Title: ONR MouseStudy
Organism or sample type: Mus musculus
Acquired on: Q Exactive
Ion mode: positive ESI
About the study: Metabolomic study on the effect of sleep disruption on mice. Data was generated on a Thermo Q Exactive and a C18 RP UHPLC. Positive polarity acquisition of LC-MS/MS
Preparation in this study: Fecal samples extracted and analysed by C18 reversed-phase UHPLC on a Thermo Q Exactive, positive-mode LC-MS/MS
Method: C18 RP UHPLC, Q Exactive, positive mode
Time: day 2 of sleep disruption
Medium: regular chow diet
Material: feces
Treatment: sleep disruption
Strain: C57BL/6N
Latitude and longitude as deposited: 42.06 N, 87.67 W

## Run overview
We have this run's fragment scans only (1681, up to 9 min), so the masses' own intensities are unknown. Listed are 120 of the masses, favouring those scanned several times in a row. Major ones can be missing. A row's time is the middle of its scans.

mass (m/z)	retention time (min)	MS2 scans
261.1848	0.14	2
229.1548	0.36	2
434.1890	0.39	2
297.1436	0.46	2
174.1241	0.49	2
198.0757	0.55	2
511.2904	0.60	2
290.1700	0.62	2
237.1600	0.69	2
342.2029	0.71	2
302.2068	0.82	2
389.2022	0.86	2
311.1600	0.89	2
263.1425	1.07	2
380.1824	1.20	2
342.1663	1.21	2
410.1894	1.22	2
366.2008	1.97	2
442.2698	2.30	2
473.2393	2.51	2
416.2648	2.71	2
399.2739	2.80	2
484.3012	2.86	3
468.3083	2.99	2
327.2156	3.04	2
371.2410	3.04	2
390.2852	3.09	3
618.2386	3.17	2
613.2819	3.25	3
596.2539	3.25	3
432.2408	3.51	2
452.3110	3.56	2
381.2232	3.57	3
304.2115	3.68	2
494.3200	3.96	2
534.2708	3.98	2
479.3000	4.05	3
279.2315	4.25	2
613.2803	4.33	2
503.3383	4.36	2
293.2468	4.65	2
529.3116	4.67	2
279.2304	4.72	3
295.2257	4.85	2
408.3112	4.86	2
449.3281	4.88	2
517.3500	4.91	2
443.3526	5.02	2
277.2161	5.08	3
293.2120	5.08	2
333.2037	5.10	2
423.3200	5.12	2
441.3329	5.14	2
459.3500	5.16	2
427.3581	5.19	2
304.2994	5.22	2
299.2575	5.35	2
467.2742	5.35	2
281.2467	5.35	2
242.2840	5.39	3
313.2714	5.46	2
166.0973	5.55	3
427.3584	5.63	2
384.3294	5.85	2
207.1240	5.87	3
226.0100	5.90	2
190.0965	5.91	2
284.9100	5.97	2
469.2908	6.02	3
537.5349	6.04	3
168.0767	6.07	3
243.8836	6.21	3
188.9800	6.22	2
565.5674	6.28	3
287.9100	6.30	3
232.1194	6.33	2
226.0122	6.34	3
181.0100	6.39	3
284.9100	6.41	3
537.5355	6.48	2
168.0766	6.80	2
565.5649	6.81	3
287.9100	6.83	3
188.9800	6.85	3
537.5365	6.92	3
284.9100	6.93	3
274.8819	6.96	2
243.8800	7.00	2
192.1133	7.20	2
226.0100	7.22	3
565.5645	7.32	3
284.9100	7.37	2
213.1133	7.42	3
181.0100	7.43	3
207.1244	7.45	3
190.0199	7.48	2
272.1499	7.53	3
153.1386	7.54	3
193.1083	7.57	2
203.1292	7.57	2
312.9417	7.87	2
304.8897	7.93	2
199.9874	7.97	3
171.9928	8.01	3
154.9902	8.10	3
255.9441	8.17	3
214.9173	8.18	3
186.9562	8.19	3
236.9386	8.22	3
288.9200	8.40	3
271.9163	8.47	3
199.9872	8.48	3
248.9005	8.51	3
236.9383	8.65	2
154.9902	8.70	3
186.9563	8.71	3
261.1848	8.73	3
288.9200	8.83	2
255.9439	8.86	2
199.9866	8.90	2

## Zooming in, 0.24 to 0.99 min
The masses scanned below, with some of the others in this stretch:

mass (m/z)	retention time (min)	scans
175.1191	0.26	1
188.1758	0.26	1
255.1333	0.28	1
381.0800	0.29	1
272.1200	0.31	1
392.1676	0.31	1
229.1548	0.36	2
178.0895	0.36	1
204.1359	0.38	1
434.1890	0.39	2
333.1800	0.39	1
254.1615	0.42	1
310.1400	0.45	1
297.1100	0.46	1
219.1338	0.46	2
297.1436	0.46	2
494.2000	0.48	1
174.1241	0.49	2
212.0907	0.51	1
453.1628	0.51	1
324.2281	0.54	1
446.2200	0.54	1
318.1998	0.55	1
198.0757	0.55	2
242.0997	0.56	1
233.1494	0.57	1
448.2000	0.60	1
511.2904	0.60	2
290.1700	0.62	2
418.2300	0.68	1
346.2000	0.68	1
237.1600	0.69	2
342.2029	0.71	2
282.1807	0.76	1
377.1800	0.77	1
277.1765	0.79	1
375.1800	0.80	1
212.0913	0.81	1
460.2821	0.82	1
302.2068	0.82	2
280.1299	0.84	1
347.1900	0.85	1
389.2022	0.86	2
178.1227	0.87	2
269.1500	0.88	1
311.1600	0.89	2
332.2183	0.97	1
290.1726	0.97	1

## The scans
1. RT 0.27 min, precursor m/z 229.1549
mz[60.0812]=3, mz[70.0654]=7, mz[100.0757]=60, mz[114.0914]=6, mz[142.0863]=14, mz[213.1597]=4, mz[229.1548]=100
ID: Ion formula C11H21N2O3+; adduct and structure open.
Annotated peaks: 60.0812 = C3H10N+; 70.0654 = C4H8N+; 100.0757 = C5H10NO+; 114.0914 = C6H12NO+; 142.0863 = C7H12NO2+; 229.1548 = C11H21N2O3+ (precursor)
Candidates, with the chance of each: Tmap, CC(C(=O)N1CCCC1C(=O)[O-])[N+](C)(C)C as [M]+ 0.23; C[N+](C)(C)CCC(=O)N1CCCC1C(=O)O as [M]+ (in silico) 0.03; not listed 0.74

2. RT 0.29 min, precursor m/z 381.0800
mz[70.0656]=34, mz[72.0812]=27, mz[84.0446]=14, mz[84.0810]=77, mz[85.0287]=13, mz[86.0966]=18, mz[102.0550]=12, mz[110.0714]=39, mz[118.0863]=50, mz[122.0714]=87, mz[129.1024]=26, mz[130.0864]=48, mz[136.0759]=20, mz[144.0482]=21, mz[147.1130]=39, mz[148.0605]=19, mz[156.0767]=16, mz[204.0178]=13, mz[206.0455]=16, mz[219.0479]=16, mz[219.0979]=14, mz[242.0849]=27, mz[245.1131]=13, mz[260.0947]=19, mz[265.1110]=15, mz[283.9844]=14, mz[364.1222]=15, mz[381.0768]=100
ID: Low-mass fragments fit 118.0863 C5H12NO2+, 102.0550 C4H8NO2+, 86.0966 C5H12N+, 85.0287 C4H5O2+, 84.0810 C5H10N+, 84.0446 C4H6NO+, 72.0812 C4H10N+, 70.0656 C4H8N+. Commonly read as 86.0966 (leucine or isoleucine immonium), 84.0810 (lysine or pipecolate immonium), 84.0446 (glutamate or glutamine fragment), though other structures fit.

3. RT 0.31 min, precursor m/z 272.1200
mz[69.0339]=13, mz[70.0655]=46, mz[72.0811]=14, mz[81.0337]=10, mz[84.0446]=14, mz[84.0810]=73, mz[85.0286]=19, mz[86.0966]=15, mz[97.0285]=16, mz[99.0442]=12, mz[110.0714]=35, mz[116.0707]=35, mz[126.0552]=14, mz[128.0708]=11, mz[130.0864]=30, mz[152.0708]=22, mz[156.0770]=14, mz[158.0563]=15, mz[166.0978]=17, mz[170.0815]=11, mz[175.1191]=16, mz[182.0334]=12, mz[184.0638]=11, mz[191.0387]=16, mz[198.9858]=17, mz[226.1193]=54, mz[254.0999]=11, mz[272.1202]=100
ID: Ion formula probably C9H19N3NaO5+. Another ion of the same compound would help confirm this.
Annotated peaks: 69.0339 = C4H5O+; 70.0655 = C4H8N+; 72.0811 = C4H10N+; 81.0337 = C5H5O+; 84.0446 = C4H6NO+; 84.0810 = C5H10N+; 85.0286 = C4H5O2+; 86.0966 = C5H12N+; 97.0285 = C5H5O2+; 99.0442 = C5H7O2+; 110.0714 = C5H8N3+; 116.0707 = C5H10NO2+; 126.0552 = C6H8NO2+; 128.0708 = C6H10NO2+; 130.0864 = C6H12NO2+; 152.0708 = C8H10NO2+; 156.0770 = C6H10N3O2+; 158.0563 = C5H8N3O3+; 166.0978 = C8H12N3O+; 170.0815 = C8H12NO3+; 272.1202 = C9H19N3NaO5+ (precursor)

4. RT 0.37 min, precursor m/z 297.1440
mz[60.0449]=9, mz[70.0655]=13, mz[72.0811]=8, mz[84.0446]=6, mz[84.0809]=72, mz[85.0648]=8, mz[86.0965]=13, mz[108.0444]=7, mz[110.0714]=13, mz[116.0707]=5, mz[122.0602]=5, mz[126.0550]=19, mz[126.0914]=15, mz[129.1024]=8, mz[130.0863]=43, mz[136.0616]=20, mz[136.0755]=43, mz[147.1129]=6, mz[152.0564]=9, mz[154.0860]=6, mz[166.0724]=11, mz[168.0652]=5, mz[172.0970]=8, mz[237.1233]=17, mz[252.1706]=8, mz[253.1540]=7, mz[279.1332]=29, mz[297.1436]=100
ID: Ion C14H21N2O5+, likely [M+H]+ of C14H20N2O5; structure open.
Annotated peaks: 60.0449 = C2H6NO+; 70.0655 = C4H8N+; 72.0811 = C4H10N+; 84.0446 = C4H6NO+; 84.0809 = C5H10N+; 85.0648 = C5H9O+; 86.0965 = C5H12N+; 108.0444 = C6H6NO+; 116.0707 = C5H10NO2+; 122.0602 = C7H8NO+; 126.0550 = C6H8NO2+; 126.0914 = C7H12NO+; 129.1024 = C6H13N2O+; 130.0863 = C6H12NO2+; 136.0616 = C4H10NO4+; 136.0755 = C8H10NO+; 147.1129 = C6H15N2O2+; 152.0564 = C4H10NO5+; 154.0860 = C8H12NO2+; 168.0652 = C8H10NO3+; 172.0970 = C8H14NO3+; 237.1233 = C12H17N2O3+; 253.1540 = C13H21N2O3+; 279.1332 = C14H19N2O4+; 297.1436 = C14H21N2O5+ (precursor)

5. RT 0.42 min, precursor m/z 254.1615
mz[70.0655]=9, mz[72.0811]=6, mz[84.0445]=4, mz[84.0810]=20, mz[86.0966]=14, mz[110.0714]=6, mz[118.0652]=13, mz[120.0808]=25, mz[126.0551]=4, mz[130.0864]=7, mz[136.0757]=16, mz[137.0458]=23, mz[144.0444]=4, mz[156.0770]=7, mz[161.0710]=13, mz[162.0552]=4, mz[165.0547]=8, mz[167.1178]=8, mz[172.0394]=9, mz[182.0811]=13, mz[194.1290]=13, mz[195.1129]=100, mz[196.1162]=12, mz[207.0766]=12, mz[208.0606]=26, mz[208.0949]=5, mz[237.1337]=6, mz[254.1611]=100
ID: Ion C11H20N5O2+, likely [M+H]+ of C11H19N5O2; structure open. Likely class: Carboxylic acids and derivatives.
Annotated peaks: 70.0655 = C4H8N+; 72.0811 = C4H10N+; 84.0810 = C5H10N+; 86.0966 = C5H12N+; 110.0714 = C5H8N3+; 118.0652 = C8H8N+; 120.0808 = C8H10N+; 130.0864 = C6H12NO2+; 136.0757 = C8H10NO+; 137.0458 = C5H5N4O+; 156.0770 = C6H10N3O2+; 161.0710 = C9H9N2O+; 167.1178 = C9H15N2O+; 182.0811 = C7H10N4O2+•; 194.1290 = C10H16N3O+; 195.1129 = C10H15N2O2+; 237.1337 = C11H17N4O2+; 254.1611 = C11H20N5O2+ (precursor)
Candidates for C11H19N5O2 [M+H]+, with the chance of each: Verpacamide A, NC(N)=NCCCC1NC(=O)C2CCCN2C1=O 0.42; not listed 0.58

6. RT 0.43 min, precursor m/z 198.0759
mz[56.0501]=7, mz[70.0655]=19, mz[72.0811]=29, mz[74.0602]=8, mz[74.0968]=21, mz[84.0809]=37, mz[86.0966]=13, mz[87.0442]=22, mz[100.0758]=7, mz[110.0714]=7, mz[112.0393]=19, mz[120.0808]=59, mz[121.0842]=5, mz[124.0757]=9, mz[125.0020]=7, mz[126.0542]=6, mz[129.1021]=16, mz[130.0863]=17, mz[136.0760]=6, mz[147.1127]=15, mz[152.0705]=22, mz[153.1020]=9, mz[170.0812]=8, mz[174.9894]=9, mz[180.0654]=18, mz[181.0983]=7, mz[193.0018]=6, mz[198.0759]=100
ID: Ion formula C9H12NO4+; adduct and structure open.
Annotated peaks: 56.0501 = C3H6N+; 70.0655 = C4H8N+; 74.0602 = C3H8NO+; 84.0809 = C5H10N+; 87.0442 = C4H7O2+; 100.0758 = C5H10NO+; 112.0393 = C5H6NO2+; 120.0808 = C8H10N+; 124.0757 = C7H10NO+; 126.0542 = C6H8NO2+; 136.0760 = C8H10NO+; 152.0705 = C8H10NO2+; 170.0812 = C8H12NO3+; 180.0654 = C9H10NO3+; 198.0759 = C9H12NO4+ (precursor)

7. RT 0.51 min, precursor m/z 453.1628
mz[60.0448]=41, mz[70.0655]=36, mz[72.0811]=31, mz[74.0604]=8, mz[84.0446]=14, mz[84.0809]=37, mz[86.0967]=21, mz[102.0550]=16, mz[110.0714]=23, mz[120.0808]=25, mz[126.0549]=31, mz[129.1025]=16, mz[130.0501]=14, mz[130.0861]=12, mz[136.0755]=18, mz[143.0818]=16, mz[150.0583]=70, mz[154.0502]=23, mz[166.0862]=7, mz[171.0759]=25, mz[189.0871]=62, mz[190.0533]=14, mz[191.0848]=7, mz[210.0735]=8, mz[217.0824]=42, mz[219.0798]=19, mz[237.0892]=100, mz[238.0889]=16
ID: Low-mass fragments fit 130.0501 C5H8NO3+, 120.0808 C8H10N+, 102.0550 C4H8NO2+, 86.0967 C5H12N+, 84.0809 C5H10N+, 84.0446 C4H6NO+, 74.0604 C3H8NO+, 72.0811 C4H10N+, 70.0655 C4H8N+, 60.0448 C2H6NO+. Commonly read as 120.0808 (phenylalanine immonium), 86.0967 (leucine or isoleucine immonium), 84.0809 (lysine or pipecolate immonium), though other structures fit. Tentative formulas, best first: C20H29N4O4S2+, score 0.09.

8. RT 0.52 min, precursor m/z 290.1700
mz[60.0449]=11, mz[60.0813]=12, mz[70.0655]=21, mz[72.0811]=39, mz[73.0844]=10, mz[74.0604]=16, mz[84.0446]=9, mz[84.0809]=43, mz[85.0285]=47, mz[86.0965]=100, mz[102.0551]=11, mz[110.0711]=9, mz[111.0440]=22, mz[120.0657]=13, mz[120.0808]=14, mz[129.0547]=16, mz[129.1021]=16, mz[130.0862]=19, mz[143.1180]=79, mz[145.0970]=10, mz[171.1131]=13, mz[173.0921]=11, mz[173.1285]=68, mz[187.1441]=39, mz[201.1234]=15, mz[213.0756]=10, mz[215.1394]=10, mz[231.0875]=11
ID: Ion C12H24N3O5+, likely [M+H]+ of C12H23N3O5; structure open.
Annotated peaks: 60.0449 = C2H6NO+; 60.0813 = C3H10N+; 70.0655 = C4H8N+; 72.0811 = C4H10N+; 74.0604 = C3H8NO+; 84.0446 = C4H6NO+; 84.0809 = C5H10N+; 85.0285 = C4H5O2+; 86.0965 = C5H12N+; 102.0551 = C4H8NO2+; 110.0711 = C5H8N3+; 111.0440 = C6H7O2+; 120.0657 = C4H10NO3+; 120.0808 = C8H10N+; 129.0547 = C6H9O3+; 129.1021 = C6H13N2O+; 130.0862 = C6H12NO2+; 143.1180 = C7H15N2O+; 145.0970 = C6H13N2O2+; 171.1131 = C8H15N2O2+; 173.0921 = C7H13N2O3+; 173.1285 = C8H17N2O2+; 187.1441 = C9H19N2O2+; 201.1234 = C9H17N2O3+; 215.1394 = C10H19N2O3+
Candidates for C12H23N3O5 [M+H]+, with the chance of each: Leu-Ser-Ala, CC(C)CC(N)C(=O)NC(CO)C(=O)NC(C)C(=O)O 0.16; Ile-Ser-Ala, CCC(C)C(N)C(=O)NC(CO)C(=O)NC(C)C(=O)O 0.05; not listed 0.79

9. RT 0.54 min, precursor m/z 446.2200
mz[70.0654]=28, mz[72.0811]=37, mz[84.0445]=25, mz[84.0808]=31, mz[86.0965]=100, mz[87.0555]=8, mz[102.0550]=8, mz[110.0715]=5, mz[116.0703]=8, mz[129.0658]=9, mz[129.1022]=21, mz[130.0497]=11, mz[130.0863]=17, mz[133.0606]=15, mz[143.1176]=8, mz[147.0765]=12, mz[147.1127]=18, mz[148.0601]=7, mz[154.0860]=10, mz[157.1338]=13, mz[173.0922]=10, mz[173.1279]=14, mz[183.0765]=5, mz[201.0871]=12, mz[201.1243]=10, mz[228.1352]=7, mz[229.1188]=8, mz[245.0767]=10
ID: Low-mass fragments fit 130.0497 C5H8NO3+, 116.0703 C5H10NO2+, 102.0550 C4H8NO2+, 87.0555 C3H7N2O+, 86.0965 C5H12N+, 84.0808 C5H10N+, 84.0445 C4H6NO+, 72.0811 C4H10N+, 70.0654 C4H8N+. Commonly read as 86.0965 (leucine or isoleucine immonium), 84.0808 (lysine or pipecolate immonium), 84.0445 (glutamate or glutamine fragment), though other structures fit.

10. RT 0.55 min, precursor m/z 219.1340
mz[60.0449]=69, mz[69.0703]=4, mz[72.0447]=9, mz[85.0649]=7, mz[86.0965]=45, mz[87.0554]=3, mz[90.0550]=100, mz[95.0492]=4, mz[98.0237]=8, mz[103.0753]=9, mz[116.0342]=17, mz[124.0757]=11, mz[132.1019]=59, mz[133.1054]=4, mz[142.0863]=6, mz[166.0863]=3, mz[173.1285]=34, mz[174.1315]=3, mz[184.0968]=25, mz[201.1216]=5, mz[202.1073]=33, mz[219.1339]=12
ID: Ion C9H19N2O4+, likely [M+H]+ of C9H18N2O4; structure open. Likely class: Carboxylic acids and derivatives.
Annotated peaks: 60.0449 = C2H6NO+; 72.0447 = C3H6NO+; 85.0649 = C5H9O+; 86.0965 = C5H12N+; 90.0550 = C3H8NO2+; 98.0237 = C4H4NO2+; 103.0753 = C5H11O2+; 116.0342 = C4H6NO3+; 124.0757 = C7H10NO+; 132.1019 = C6H14NO2+; 142.0863 = C7H12NO2+; 173.1285 = C8H17N2O2+; 184.0968 = C9H14NO3+; 202.1073 = C9H16NO4+; 219.1339 = C9H19N2O4+ (precursor)
Candidates for C9H18N2O4 [M+H]+, with the chance of each: Pantothenamide, CC(C)(CO)C(O)C(=O)NCCC(N)=O 0.47; CC(C)(CN)C(O)C(=O)NCCC(=O)O 0.04; not listed 0.49

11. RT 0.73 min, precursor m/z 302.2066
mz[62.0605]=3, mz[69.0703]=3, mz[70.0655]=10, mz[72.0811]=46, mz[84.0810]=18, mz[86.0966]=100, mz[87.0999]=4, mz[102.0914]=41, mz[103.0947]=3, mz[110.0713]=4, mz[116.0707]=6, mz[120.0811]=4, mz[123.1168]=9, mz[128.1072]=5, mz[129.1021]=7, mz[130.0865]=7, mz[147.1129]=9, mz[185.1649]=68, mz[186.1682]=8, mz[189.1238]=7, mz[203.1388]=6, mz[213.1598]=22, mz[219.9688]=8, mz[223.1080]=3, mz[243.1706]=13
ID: Ion formula probably C14H28N3O4+.
Annotated peaks: 70.0655 = C4H8N+; 72.0811 = C4H10N+; 84.0810 = C5H10N+; 86.0966 = C5H12N+; 102.0914 = C5H12NO+; 116.0707 = C5H10NO2+; 123.1168 = C9H15+; 128.1072 = C7H14NO+; 129.1021 = C6H13N2O+; 130.0865 = C6H12NO2+; 147.1129 = C6H15N2O2+; 185.1649 = C10H21N2O+; 189.1238 = C8H17N2O3+; 203.1388 = C9H19N2O3+; 213.1598 = C11H21N2O2+; 243.1706 = C12H23N2O3+
Candidates for C14H27N3O4 [M+H]+, with the chance of each: Leu-Val-Ala, CC(C)CC(N)C(=O)NC(C(=O)NC(C)C(=O)O)C(C)C 0.09; Leu-Ala-Val, CC(C)CC(N)C(=O)NC(C)C(=O)NC(C(=O)O)C(C)C 0.08; Ile-Val-Ala, CCC(C)C(N)C(=O)NC(C(=O)NC(C)C(=O)O)C(C)C 0.06; Val-Leu-Ala, CC(C)CC(NC(=O)C(N)C(C)C)C(=O)NC(C)C(=O)O 0.06; Val-Ile-Ala, CCC(C)C(NC(=O)C(N)C(C)C)C(=O)NC(C)C(=O)O 0.06; not listed 0.65

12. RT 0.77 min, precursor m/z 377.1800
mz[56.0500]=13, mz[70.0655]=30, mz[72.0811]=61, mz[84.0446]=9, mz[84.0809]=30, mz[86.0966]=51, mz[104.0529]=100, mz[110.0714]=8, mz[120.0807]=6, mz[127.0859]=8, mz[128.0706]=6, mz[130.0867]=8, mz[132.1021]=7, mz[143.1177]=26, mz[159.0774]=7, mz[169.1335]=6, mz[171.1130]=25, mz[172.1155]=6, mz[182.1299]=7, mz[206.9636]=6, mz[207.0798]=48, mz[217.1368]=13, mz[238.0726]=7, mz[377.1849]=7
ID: Low-mass fragments fit 120.0807 C8H10N+, 86.0966 C5H12N+, 84.0809 C5H10N+, 84.0446 C4H6NO+, 72.0811 C4H10N+, 70.0655 C4H8N+, 56.0500 C3H6N+. Commonly read as 86.0966 (leucine or isoleucine immonium), 84.0809 (lysine or pipecolate immonium), 70.0655 (proline immonium), though other structures fit.

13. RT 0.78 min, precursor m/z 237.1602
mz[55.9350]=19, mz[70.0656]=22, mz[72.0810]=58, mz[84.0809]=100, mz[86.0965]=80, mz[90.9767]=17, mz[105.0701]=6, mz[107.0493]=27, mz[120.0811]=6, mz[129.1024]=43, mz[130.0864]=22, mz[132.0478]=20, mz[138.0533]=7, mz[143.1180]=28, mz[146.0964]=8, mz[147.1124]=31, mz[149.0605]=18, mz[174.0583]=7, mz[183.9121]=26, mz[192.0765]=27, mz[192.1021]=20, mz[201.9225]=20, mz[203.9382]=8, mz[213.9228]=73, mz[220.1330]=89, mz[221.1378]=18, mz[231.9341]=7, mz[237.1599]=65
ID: Ion C13H21N2O2+, likely [M+H]+ of C13H20N2O2; structure open.
Annotated peaks: 70.0656 = C4H8N+; 72.0810 = C4H10N+; 84.0809 = C5H10N+; 86.0965 = C5H12N+; 105.0701 = C8H9+; 107.0493 = C7H7O+; 120.0811 = C8H10N+; 129.1024 = C6H13N2O+; 130.0864 = C6H12NO2+; 143.1180 = C7H15N2O+; 146.0964 = C10H12N+; 147.1124 = C6H15N2O2+; 149.0605 = C9H9O2+; 192.1021 = C11H14NO2+; 220.1330 = C13H18NO2+; 237.1599 = C13H21N2O2+ (precursor)
Candidates for C13H20N2O2 [M+H]+, with the chance of each: N-(4-aminobutyl)-3-(4-hydroxyphenyl)propanimidic acid, NCCCCNC(=O)CCc1ccc(O)cc1 0.12; N-(4-aminobutyl)-3-(2-hydroxyphenyl)propanamide, NCCCCNC(=O)CCc1ccccc1O 0.11; not listed 0.77

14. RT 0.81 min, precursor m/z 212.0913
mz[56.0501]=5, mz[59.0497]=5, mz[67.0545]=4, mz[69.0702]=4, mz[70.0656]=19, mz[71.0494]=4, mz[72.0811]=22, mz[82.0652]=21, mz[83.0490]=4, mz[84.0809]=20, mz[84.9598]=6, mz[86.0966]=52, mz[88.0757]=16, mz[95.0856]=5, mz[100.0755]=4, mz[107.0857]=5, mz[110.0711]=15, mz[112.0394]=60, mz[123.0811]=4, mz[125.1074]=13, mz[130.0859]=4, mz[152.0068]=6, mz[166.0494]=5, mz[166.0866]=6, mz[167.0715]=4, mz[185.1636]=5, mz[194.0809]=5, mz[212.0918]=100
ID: Ion C10H14NO4+, likely [M+H]+ of C10H13NO4; structure open.
Annotated peaks: 56.0501 = C3H6N+; 59.0497 = C3H7O+; 67.0545 = C5H7+; 69.0702 = C5H9+; 70.0656 = C4H8N+; 71.0494 = C4H7O+; 72.0811 = C4H10N+; 82.0652 = C5H8N+; 83.0490 = C5H7O+; 84.0809 = C5H10N+; 88.0757 = C4H10NO+; 95.0856 = C7H11+; 100.0755 = C5H10NO+; 107.0857 = C8H11+; 112.0394 = C5H6NO2+; 123.0811 = C8H11O+; 130.0859 = C6H12NO2+; 166.0494 = C8H8NO3+; 166.0866 = C9H12NO2+; 167.0715 = C9H11O3+; 194.0809 = C10H12NO3+; 212.0918 = C10H14NO4+ (precursor)

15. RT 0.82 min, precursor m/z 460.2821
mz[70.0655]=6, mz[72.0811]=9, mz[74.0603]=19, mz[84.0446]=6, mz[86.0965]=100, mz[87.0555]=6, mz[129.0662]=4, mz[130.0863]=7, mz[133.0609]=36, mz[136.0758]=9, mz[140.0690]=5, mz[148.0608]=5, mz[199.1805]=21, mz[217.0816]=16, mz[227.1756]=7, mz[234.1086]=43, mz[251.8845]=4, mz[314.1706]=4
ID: Low-mass fragments fit 87.0555 C3H7N2O+, 86.0965 C5H12N+, 84.0446 C4H6NO+, 74.0603 C3H8NO+, 72.0811 C4H10N+, 70.0655 C4H8N+. Commonly read as 86.0965 (leucine or isoleucine immonium), though other structures fit. Tentative formulas, best first: C25H38N3O5+, score 0.10.

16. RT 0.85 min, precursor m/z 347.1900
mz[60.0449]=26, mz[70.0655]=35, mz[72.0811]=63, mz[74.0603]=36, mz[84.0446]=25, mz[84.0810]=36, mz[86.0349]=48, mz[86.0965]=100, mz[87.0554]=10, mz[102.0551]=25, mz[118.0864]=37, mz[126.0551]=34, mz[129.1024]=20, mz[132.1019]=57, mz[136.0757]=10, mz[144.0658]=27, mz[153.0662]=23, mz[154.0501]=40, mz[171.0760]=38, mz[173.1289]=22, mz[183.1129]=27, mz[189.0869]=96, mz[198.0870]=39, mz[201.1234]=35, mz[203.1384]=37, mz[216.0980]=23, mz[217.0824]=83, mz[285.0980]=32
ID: Ion C14H27N4O6+, likely [M+H]+ of C14H26N4O6; structure open.
Annotated peaks: 60.0449 = C2H6NO+; 70.0655 = C4H8N+; 72.0811 = C4H10N+; 74.0603 = C3H8NO+; 84.0446 = C4H6NO+; 84.0810 = C5H10N+; 86.0965 = C5H12N+; 87.0554 = C3H7N2O+; 102.0551 = C4H8NO2+; 118.0864 = C5H12NO2+; 126.0551 = C6H8NO2+; 129.1024 = C6H13N2O+; 132.1019 = C6H14NO2+; 136.0757 = C8H10NO+; 144.0658 = C6H10NO3+; 153.0662 = C7H9N2O2+; 154.0501 = C7H8NO3+; 171.0760 = C7H11N2O3+; 173.1289 = C8H17N2O2+; 183.1129 = C9H15N2O2+; 189.0869 = C7H13N2O4+; 198.0870 = C8H12N3O3+; 201.1234 = C9H17N2O3+; 203.1384 = C9H19N2O3+; 216.0980 = C8H14N3O4+; 217.0824 = C8H13N2O5+

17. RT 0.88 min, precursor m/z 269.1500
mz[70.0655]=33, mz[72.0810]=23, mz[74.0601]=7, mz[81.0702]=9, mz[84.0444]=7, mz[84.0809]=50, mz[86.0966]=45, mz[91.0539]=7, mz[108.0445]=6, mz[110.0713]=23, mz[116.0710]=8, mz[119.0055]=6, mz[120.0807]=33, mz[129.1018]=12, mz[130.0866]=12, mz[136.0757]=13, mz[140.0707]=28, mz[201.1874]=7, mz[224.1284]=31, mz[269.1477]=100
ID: Ion formula probably C13H21N2O4+. Another ion of the same compound would help confirm this.
Annotated peaks: 70.0655 = C4H8N+; 72.0810 = C4H10N+; 74.0601 = C3H8NO+; 81.0702 = C6H9+; 84.0444 = C4H6NO+; 84.0809 = C5H10N+; 86.0966 = C5H12N+; 91.0539 = C7H7+; 108.0445 = C6H6NO+; 116.0710 = C5H10NO2+; 120.0807 = C8H10N+; 129.1018 = C6H13N2O+; 130.0866 = C6H12NO2+; 136.0757 = C8H10NO+; 140.0707 = C7H10NO2+; 224.1284 = C12H18NO3+; 269.1477 = C13H21N2O4+ (precursor)

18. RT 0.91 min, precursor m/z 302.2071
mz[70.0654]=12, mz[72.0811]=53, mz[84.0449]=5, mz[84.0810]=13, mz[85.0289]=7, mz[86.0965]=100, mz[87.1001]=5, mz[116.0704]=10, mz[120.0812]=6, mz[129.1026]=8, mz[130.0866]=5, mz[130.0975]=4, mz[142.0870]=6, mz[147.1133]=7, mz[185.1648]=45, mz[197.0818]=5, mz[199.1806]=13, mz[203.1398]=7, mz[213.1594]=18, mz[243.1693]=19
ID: Ion formula probably C14H28N3O4+.
Annotated peaks: 70.0654 = C4H8N+; 72.0811 = C4H10N+; 84.0449 = C4H6NO+; 84.0810 = C5H10N+; 85.0289 = C4H5O2+; 86.0965 = C5H12N+; 116.0704 = C5H10NO2+; 120.0812 = C8H10N+; 129.1026 = C6H13N2O+; 130.0866 = C6H12NO2+; 130.0975 = C5H12N3O+; 142.0870 = C7H12NO2+; 147.1133 = C6H15N2O2+; 185.1648 = C10H21N2O+; 199.1806 = C11H23N2O+; 203.1398 = C9H19N2O3+; 213.1594 = C11H21N2O2+; 243.1693 = C12H23N2O3+
Candidates for C14H27N3O4 [M+H]+, with the chance of each: Leu-Val-Ala, CC(C)CC(N)C(=O)NC(C(=O)NC(C)C(=O)O)C(C)C 0.09; Leu-Ala-Val, CC(C)CC(N)C(=O)NC(C)C(=O)NC(C(=O)O)C(C)C 0.08; Ile-Val-Ala, CCC(C)C(N)C(=O)NC(C(=O)NC(C)C(=O)O)C(C)C 0.06; Val-Leu-Ala, CC(C)CC(NC(=O)C(N)C(C)C)C(=O)NC(C)C(=O)O 0.06; Val-Ile-Ala, CCC(C)C(NC(=O)C(N)C(C)C)C(=O)NC(C)C(=O)O 0.06; not listed 0.65

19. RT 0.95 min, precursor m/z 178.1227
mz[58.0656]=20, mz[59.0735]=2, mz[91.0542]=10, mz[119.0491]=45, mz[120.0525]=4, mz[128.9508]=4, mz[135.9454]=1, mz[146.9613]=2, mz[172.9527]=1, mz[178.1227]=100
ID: Ion formula C11H16NO+; adduct and structure open. Likely class: Benzene and substituted derivatives. Possibly formed in the source.
Annotated peaks: 58.0656 = C3H8N+; 91.0542 = C7H7+; 119.0491 = C8H7O+; 178.1227 = C11H16NO+ (precursor)

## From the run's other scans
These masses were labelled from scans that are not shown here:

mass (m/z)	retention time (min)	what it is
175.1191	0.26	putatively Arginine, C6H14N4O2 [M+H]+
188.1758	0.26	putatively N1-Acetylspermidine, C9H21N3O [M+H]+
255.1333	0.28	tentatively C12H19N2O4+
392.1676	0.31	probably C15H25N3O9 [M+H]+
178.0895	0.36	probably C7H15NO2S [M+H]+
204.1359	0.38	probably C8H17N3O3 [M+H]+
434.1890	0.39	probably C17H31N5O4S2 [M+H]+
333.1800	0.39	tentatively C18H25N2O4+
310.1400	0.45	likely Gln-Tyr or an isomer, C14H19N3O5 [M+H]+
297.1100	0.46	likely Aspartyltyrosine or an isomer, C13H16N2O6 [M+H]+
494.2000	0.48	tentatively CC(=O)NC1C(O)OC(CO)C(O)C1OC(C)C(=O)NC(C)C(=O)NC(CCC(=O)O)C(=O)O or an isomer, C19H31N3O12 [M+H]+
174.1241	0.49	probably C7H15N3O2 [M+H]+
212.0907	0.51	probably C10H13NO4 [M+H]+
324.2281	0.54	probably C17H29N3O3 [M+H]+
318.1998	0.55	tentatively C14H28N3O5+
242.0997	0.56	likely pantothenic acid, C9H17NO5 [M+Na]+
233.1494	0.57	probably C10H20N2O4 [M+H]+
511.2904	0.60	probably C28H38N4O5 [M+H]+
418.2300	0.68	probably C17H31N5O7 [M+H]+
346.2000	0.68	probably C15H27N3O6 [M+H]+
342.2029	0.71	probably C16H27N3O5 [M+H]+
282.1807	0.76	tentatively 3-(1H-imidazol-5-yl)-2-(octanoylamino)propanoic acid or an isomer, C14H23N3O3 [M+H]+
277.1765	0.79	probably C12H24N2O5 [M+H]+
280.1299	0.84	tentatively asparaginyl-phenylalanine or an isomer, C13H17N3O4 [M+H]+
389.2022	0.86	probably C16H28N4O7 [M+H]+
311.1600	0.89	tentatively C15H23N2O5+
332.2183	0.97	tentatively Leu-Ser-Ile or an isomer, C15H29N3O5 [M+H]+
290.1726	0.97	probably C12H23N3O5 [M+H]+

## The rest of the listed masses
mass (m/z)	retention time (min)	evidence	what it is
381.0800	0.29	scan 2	unknown
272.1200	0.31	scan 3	tentatively C9H19N3NaO5+
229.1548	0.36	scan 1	C11H21N2O3+
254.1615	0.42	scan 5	probably C11H19N5O2 [M+H]+
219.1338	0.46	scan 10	probably C9H18N2O4 [M+H]+
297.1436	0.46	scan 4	probably C14H20N2O5 [M+H]+
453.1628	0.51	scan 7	unknown
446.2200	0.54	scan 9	unknown
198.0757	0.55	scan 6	C9H12NO4+
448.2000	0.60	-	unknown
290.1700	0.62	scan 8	probably C12H23N3O5 [M+H]+
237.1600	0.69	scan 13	probably C13H20N2O2 [M+H]+
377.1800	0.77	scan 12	unknown
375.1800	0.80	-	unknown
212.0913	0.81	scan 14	probably C10H13NO4 [M+H]+
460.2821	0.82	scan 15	unknown
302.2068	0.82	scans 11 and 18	tentatively C14H28N3O4+
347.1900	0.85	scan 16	probably C14H26N4O6 [M+H]+
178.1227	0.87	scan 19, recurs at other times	C11H16NO+ (perhaps background, or a peak's tail)
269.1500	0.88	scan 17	tentatively C13H21N2O4+